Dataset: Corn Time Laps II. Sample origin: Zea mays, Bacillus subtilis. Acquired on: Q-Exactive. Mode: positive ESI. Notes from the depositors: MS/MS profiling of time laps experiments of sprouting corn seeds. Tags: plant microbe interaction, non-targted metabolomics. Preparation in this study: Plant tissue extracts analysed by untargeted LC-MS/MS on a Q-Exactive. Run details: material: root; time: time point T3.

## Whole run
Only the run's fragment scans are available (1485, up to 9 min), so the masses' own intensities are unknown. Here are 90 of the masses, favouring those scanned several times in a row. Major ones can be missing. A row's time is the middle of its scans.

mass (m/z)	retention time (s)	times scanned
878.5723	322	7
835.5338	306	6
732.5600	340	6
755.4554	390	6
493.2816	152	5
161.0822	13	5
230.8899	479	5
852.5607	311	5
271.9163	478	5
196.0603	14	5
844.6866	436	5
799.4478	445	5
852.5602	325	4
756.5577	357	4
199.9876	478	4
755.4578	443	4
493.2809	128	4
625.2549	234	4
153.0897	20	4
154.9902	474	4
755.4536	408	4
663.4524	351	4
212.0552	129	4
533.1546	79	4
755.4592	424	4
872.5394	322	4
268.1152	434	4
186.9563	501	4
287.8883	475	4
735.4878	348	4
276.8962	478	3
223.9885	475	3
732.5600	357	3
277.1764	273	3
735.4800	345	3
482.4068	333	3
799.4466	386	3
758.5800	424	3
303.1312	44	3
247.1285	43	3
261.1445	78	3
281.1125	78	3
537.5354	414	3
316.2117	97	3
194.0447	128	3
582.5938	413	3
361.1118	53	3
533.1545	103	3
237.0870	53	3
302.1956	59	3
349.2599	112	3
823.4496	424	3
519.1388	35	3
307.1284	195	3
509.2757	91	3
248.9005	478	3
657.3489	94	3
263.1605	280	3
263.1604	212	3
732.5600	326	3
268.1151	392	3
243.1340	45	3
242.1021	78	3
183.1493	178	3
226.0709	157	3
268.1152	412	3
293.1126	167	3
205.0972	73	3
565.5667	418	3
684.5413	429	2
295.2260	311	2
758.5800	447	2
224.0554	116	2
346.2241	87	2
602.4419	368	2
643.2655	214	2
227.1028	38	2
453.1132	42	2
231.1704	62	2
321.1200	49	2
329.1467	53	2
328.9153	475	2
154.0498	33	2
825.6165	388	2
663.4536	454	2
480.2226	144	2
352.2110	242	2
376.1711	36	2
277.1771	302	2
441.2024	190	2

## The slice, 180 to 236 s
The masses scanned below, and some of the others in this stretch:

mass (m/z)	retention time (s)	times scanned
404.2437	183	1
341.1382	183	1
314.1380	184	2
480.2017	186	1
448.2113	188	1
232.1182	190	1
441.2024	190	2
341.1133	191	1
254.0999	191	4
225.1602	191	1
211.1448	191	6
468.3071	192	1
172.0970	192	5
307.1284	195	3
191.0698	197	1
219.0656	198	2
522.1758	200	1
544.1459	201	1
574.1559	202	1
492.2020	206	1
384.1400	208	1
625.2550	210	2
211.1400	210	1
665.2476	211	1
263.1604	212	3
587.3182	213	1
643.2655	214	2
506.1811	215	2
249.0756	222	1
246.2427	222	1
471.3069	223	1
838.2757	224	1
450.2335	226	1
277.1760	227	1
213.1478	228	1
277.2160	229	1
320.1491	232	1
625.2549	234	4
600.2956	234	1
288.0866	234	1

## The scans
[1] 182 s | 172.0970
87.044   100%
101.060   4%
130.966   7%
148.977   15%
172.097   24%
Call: Ion formula probably C8H14NO3+. A better scan would help confirm this. Estimated probability 0.80.
Peak assignments: m/z 172.097 C8H14NO3+ precursor; m/z 101.060 C5H9O2+ loss of C3H5NO; m/z 87.044 C4H7O2+ loss of C4H7NO

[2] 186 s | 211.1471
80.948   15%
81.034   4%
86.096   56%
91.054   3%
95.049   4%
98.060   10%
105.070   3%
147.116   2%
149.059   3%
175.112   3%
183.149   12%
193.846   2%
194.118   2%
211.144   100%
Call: Low-mass fragments fit 105.070 C8H9+, 91.054 C7H7+.

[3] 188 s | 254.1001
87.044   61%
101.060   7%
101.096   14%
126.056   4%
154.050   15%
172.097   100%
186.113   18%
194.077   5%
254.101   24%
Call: Tentatively 2-[acetyl(2-acetyloxyethyl)amino]ethyl acetate, CC(=O)OCCN(CCOC(C)=O)C(C)=O (C10H17NO5, [M+Na]+). Estimated probability 0.64. Likely class: Carboxylic acids and derivatives.
Chance of each structure for C10H17NO5 [M+Na]+: 2-[acetyl(2-acetyloxyethyl)amino]ethyl acetate, CC(=O)OCCN(CCOC(C)=O)C(C)=O, p=0.64; none of these, p=0.36
Peak assignments: m/z 254.101 C10H17NNaO5+ precursor; m/z 186.113 C9H16NO3+ loss of CHNaO2; m/z 172.097 C8H14NO3+ loss of C2H3NaO2; m/z 154.050 C7H8NO3+; m/z 126.056 C6H8NO2+; m/z 101.096 C6H13O+; m/z 101.060 C5H9O2+; m/z 87.044 C4H7O2+

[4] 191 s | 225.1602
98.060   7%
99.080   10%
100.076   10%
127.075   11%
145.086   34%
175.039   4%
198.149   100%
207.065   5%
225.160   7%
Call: Ion formula probably C15H22Na+. Another ion of the same compound would help confirm this. Some main peaks are unassigned, so the spectrum may be mixed.

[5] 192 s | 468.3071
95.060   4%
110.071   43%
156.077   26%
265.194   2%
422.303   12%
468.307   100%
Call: C24H42N3O6+; most likely C24H41N3O6 as [M+H]+. No structure assigned. Estimated probability 0.95. Likely class: Carboxylic acids and derivatives.
Peak assignments: m/z 468.307 C24H42N3O6+ precursor; m/z 422.303 C23H40N3O4+ loss of CH2O2; m/z 156.077 C6H10N3O2+; m/z 110.071 C5H8N3+; m/z 95.060 C5H7N2+

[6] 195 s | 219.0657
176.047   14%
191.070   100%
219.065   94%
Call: C12H11O4+; most likely C12H10O4 as [M+H]+. No structure assigned. Estimated probability 0.97.
Chance of each structure for C12H10O4 [M+H]+: 4-hydroxy-7-methoxy-3-methylnaphthalene-1,2-dione, COc1ccc2c(c1)C(=O)C(=O)C(C)=C2O, p=0.09; 5-hydroxy-2-methoxy-7-methylnaphthalene-1,4-dione, COC1=CC(=O)c2c(O)cc(C)cc2C1=O, p=0.05; 8-Hydroxy-2-methoxy-6-methyl-1,4-naphthoquinone, COC1=CC(=O)c2cc(C)cc(O)c2C1=O, p=0.04; none of these, p=0.82
Peak assignments: m/z 219.065 C12H11O4+ precursor; m/z 191.070 C11H11O3+ loss of CO; m/z 176.047 C10H8O3+•

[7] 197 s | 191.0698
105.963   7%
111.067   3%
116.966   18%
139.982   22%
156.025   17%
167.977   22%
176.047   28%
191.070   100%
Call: Ion formula probably C11H11O3+.

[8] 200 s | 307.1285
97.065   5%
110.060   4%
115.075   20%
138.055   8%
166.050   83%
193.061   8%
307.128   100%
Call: C15H19N2O5+; most likely C15H18N2O5 as [M+H]+. No structure assigned. Another ion of the same compound would help confirm this. Estimated probability 0.70.
Peak assignments: m/z 307.128 C15H19N2O5+ precursor; m/z 193.061 C9H9N2O3+; m/z 166.050 C8H8NO3+; m/z 138.055 C7H8NO2+; m/z 115.075 C6H11O2+; m/z 110.060 C6H8NO+; m/z 97.065 C6H9O+

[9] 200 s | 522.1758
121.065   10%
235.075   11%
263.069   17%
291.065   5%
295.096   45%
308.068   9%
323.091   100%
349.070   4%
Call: Tentative formulas, best first: C28H28NO9+, score 0.73. If right, neutral C28H27NO9, [M+H]+. Assuming C28H28NO9+: fragments: 349.070 C20H13O6+, 323.091 C19H15O5+, 295.096 C18H15O4+, 291.065 C18H11O4+, 263.069 C17H11O3+, 235.075 C16H11O2+, 121.065 C8H9O+.

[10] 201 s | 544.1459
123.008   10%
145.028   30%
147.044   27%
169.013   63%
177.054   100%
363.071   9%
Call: C26H26NO12+; most likely C26H22O12 as [M+NH4]+. No structure assigned. Estimated probability 0.74.
Peak assignments: m/z 363.071 C17H15O9+; m/z 177.054 C10H9O3+; m/z 169.013 C7H5O5+; m/z 147.044 C9H7O2+; m/z 145.028 C9H5O2+

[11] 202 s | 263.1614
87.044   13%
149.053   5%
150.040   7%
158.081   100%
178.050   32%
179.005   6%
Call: Ion formula probably C11H23N2O5+. A better scan would help confirm this. Estimated probability 0.65.
Peak assignments: m/z 158.081 C7H12NO3+; m/z 150.040 C4H8NO5+; m/z 87.044 C4H7O2+

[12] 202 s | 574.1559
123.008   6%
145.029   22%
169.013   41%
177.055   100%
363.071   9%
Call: Ion formula probably C27H28NO13+. Estimated probability 0.66.
Peak assignments: m/z 363.071 C17H15O9+; m/z 177.055 C10H9O3+; m/z 169.013 C7H5O5+; m/z 145.029 C9H5O2+

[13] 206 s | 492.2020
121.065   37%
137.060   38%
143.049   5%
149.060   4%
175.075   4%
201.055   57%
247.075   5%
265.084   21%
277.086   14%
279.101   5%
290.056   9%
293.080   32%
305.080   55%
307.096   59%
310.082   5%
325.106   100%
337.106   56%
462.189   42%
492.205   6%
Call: Tentatively COc1cc(C2Oc3c(OC)cc(C=CC(=O)NCCc4ccc(O)cc4)cc3C2CO)ccc1O (C28H29NO7, [M+H]+). Estimated probability 0.55.
Chance of each structure for C28H29NO7 [M+H]+: COc1cc(C2Oc3c(OC)cc(C=CC(=O)NCCc4ccc(O)cc4)cc3C2CO)ccc1O, p=0.55; none of these, p=0.45
Peak assignments: m/z 492.205 C28H30NO7+ precursor; m/z 462.189 C27H28NO6+ loss of CH2O; m/z 337.106 C20H17O5+; m/z 325.106 C19H17O5+; m/z 307.096 C19H15O4+; m/z 305.080 C19H13O4+; m/z 293.080 C18H13O4+; m/z 279.101 C18H15O3+; m/z 277.086 C18H13O3+; m/z 247.075 C17H11O2+; m/z 201.055 C12H9O3+; m/z 175.075 C11H11O2+; m/z 149.060 C9H9O2+; m/z 143.049 C10H7O+; m/z 137.060 C8H9O2+; m/z 121.065 C8H9O+

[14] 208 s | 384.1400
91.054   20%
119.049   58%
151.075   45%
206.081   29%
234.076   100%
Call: Tentative formulas, best first: C16H22N3O8+, score 0.74; C14H27NO9P+, score 0.09. If right, neutral C16H21N3O8, [M+H]+. Assuming C16H22N3O8+: assigned product ions: 234.076 C12H12NO4+, 206.081 C11H12NO3+, 151.075 C9H11O2+, 119.049 C8H7O+, 91.054 C7H7+.

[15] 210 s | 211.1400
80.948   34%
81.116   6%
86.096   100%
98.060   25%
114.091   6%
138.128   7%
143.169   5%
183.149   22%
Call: Low-mass fragments fit 138.128 C9H16N+, 86.096 C5H12N+.

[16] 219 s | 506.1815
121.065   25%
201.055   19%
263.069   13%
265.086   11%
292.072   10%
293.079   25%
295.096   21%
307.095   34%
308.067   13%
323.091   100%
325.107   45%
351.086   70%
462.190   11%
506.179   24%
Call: C28H28NO8+; most likely C28H27NO8 as [M+H]+. No structure assigned. Estimated probability 0.84.
Peak assignments: m/z 506.179 C28H28NO8+ precursor; m/z 462.190 C27H28NO6+ loss of CO2; m/z 351.086 C20H15O6+; m/z 325.107 C19H17O5+; m/z 323.091 C19H15O5+; m/z 308.067 C18H12O5+•; m/z 295.096 C18H15O4+; m/z 292.072 C18H12O4+•; m/z 265.086 C17H13O3+; m/z 263.069 C17H11O3+; m/z 201.055 C12H9O3+; m/z 121.065 C8H9O+

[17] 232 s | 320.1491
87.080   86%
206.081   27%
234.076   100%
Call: Ion formula probably C17H22NO5+. Estimated probability 0.83.
Peak assignments: m/z 234.076 C12H12NO4+ loss of C5H10O; m/z 206.081 C11H12NO3+; m/z 87.080 C5H11O+

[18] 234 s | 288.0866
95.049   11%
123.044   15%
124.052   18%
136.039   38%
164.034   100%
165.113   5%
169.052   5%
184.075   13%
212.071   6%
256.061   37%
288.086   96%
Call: C15H14NO5+; most likely C15H13NO5 as [M+H]+. No structure assigned. Estimated probability 0.72.
Chance of each structure for C15H13NO5 [M+H]+: O=C(O)c1ccc(N2C(=O)C3C4CCC(O4)C3C2=O)cc1, p=0.11; none of these, p=0.89
Peak assignments: m/z 288.086 C15H14NO5+ precursor; m/z 256.061 C14H10NO4+ loss of CH4O; m/z 212.071 C13H10NO2+ loss of C2H4O3; m/z 184.075 C12H10NO+; m/z 164.034 C8H6NO3+; m/z 136.039 C7H6NO2+; m/z 124.052 C7H8O2+•; m/z 123.044 C7H7O2+; m/z 95.049 C6H7O+

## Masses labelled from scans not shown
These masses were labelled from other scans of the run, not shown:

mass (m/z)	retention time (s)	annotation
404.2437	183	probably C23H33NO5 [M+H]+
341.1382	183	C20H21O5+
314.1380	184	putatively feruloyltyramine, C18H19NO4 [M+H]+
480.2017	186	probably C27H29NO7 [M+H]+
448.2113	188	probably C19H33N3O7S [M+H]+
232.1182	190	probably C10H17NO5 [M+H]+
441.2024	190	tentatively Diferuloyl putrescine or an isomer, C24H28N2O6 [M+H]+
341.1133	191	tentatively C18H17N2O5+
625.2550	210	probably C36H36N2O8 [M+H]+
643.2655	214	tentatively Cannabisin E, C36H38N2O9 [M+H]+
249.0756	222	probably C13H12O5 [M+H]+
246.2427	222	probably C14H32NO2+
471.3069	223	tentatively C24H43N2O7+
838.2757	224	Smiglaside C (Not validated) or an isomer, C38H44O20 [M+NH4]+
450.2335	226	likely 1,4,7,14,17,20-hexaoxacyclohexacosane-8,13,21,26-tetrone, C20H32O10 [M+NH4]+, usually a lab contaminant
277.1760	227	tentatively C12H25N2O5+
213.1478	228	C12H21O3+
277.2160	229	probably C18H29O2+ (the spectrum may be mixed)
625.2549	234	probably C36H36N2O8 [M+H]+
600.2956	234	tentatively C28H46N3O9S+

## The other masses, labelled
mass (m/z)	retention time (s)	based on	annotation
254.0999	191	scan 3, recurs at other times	tentatively 2-[acetyl(2-acetyloxyethyl)amino]ethyl acetate, C10H17NO5 [M+Na]+, usually a lab contaminant (perhaps background, or a peak's tail)
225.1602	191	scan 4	tentatively C15H22Na+ (the spectrum may be mixed)
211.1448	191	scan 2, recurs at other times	not assigned (perhaps background, or a peak's tail)
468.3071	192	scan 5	probably C24H41N3O6 [M+H]+
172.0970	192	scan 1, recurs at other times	tentatively C8H14NO3+ (perhaps background, or a peak's tail)
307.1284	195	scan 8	probably C15H18N2O5 [M+H]+
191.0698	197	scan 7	tentatively C11H11O3+
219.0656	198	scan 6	probably C12H10O4 [M+H]+
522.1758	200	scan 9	not assigned
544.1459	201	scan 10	probably C26H22O12 [M+NH4]+
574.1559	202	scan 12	tentatively C27H28NO13+
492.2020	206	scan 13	tentatively COc1cc(C2Oc3c(OC)cc(C=CC(=O)NCCc4ccc(O)cc4)cc3C2CO)ccc1O, C28H29NO7 [M+H]+
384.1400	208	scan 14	not assigned
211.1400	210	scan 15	not assigned
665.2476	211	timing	probably [M+Na]+ of the molecule that gives 643.2655 (tentatively Cannabisin E)
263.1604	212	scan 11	tentatively C11H23N2O5+
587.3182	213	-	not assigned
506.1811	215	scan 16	probably C28H27NO8 [M+H]+
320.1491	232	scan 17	tentatively C17H22NO5+
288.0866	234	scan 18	probably C15H13NO5 [M+H]+

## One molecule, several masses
- At 214 s, 2 masses probably come from one molecule, tentatively Cannabisin E (C36H38N2O9): 643.2655 [M+H]+ and 665.2476 [M+Na]+.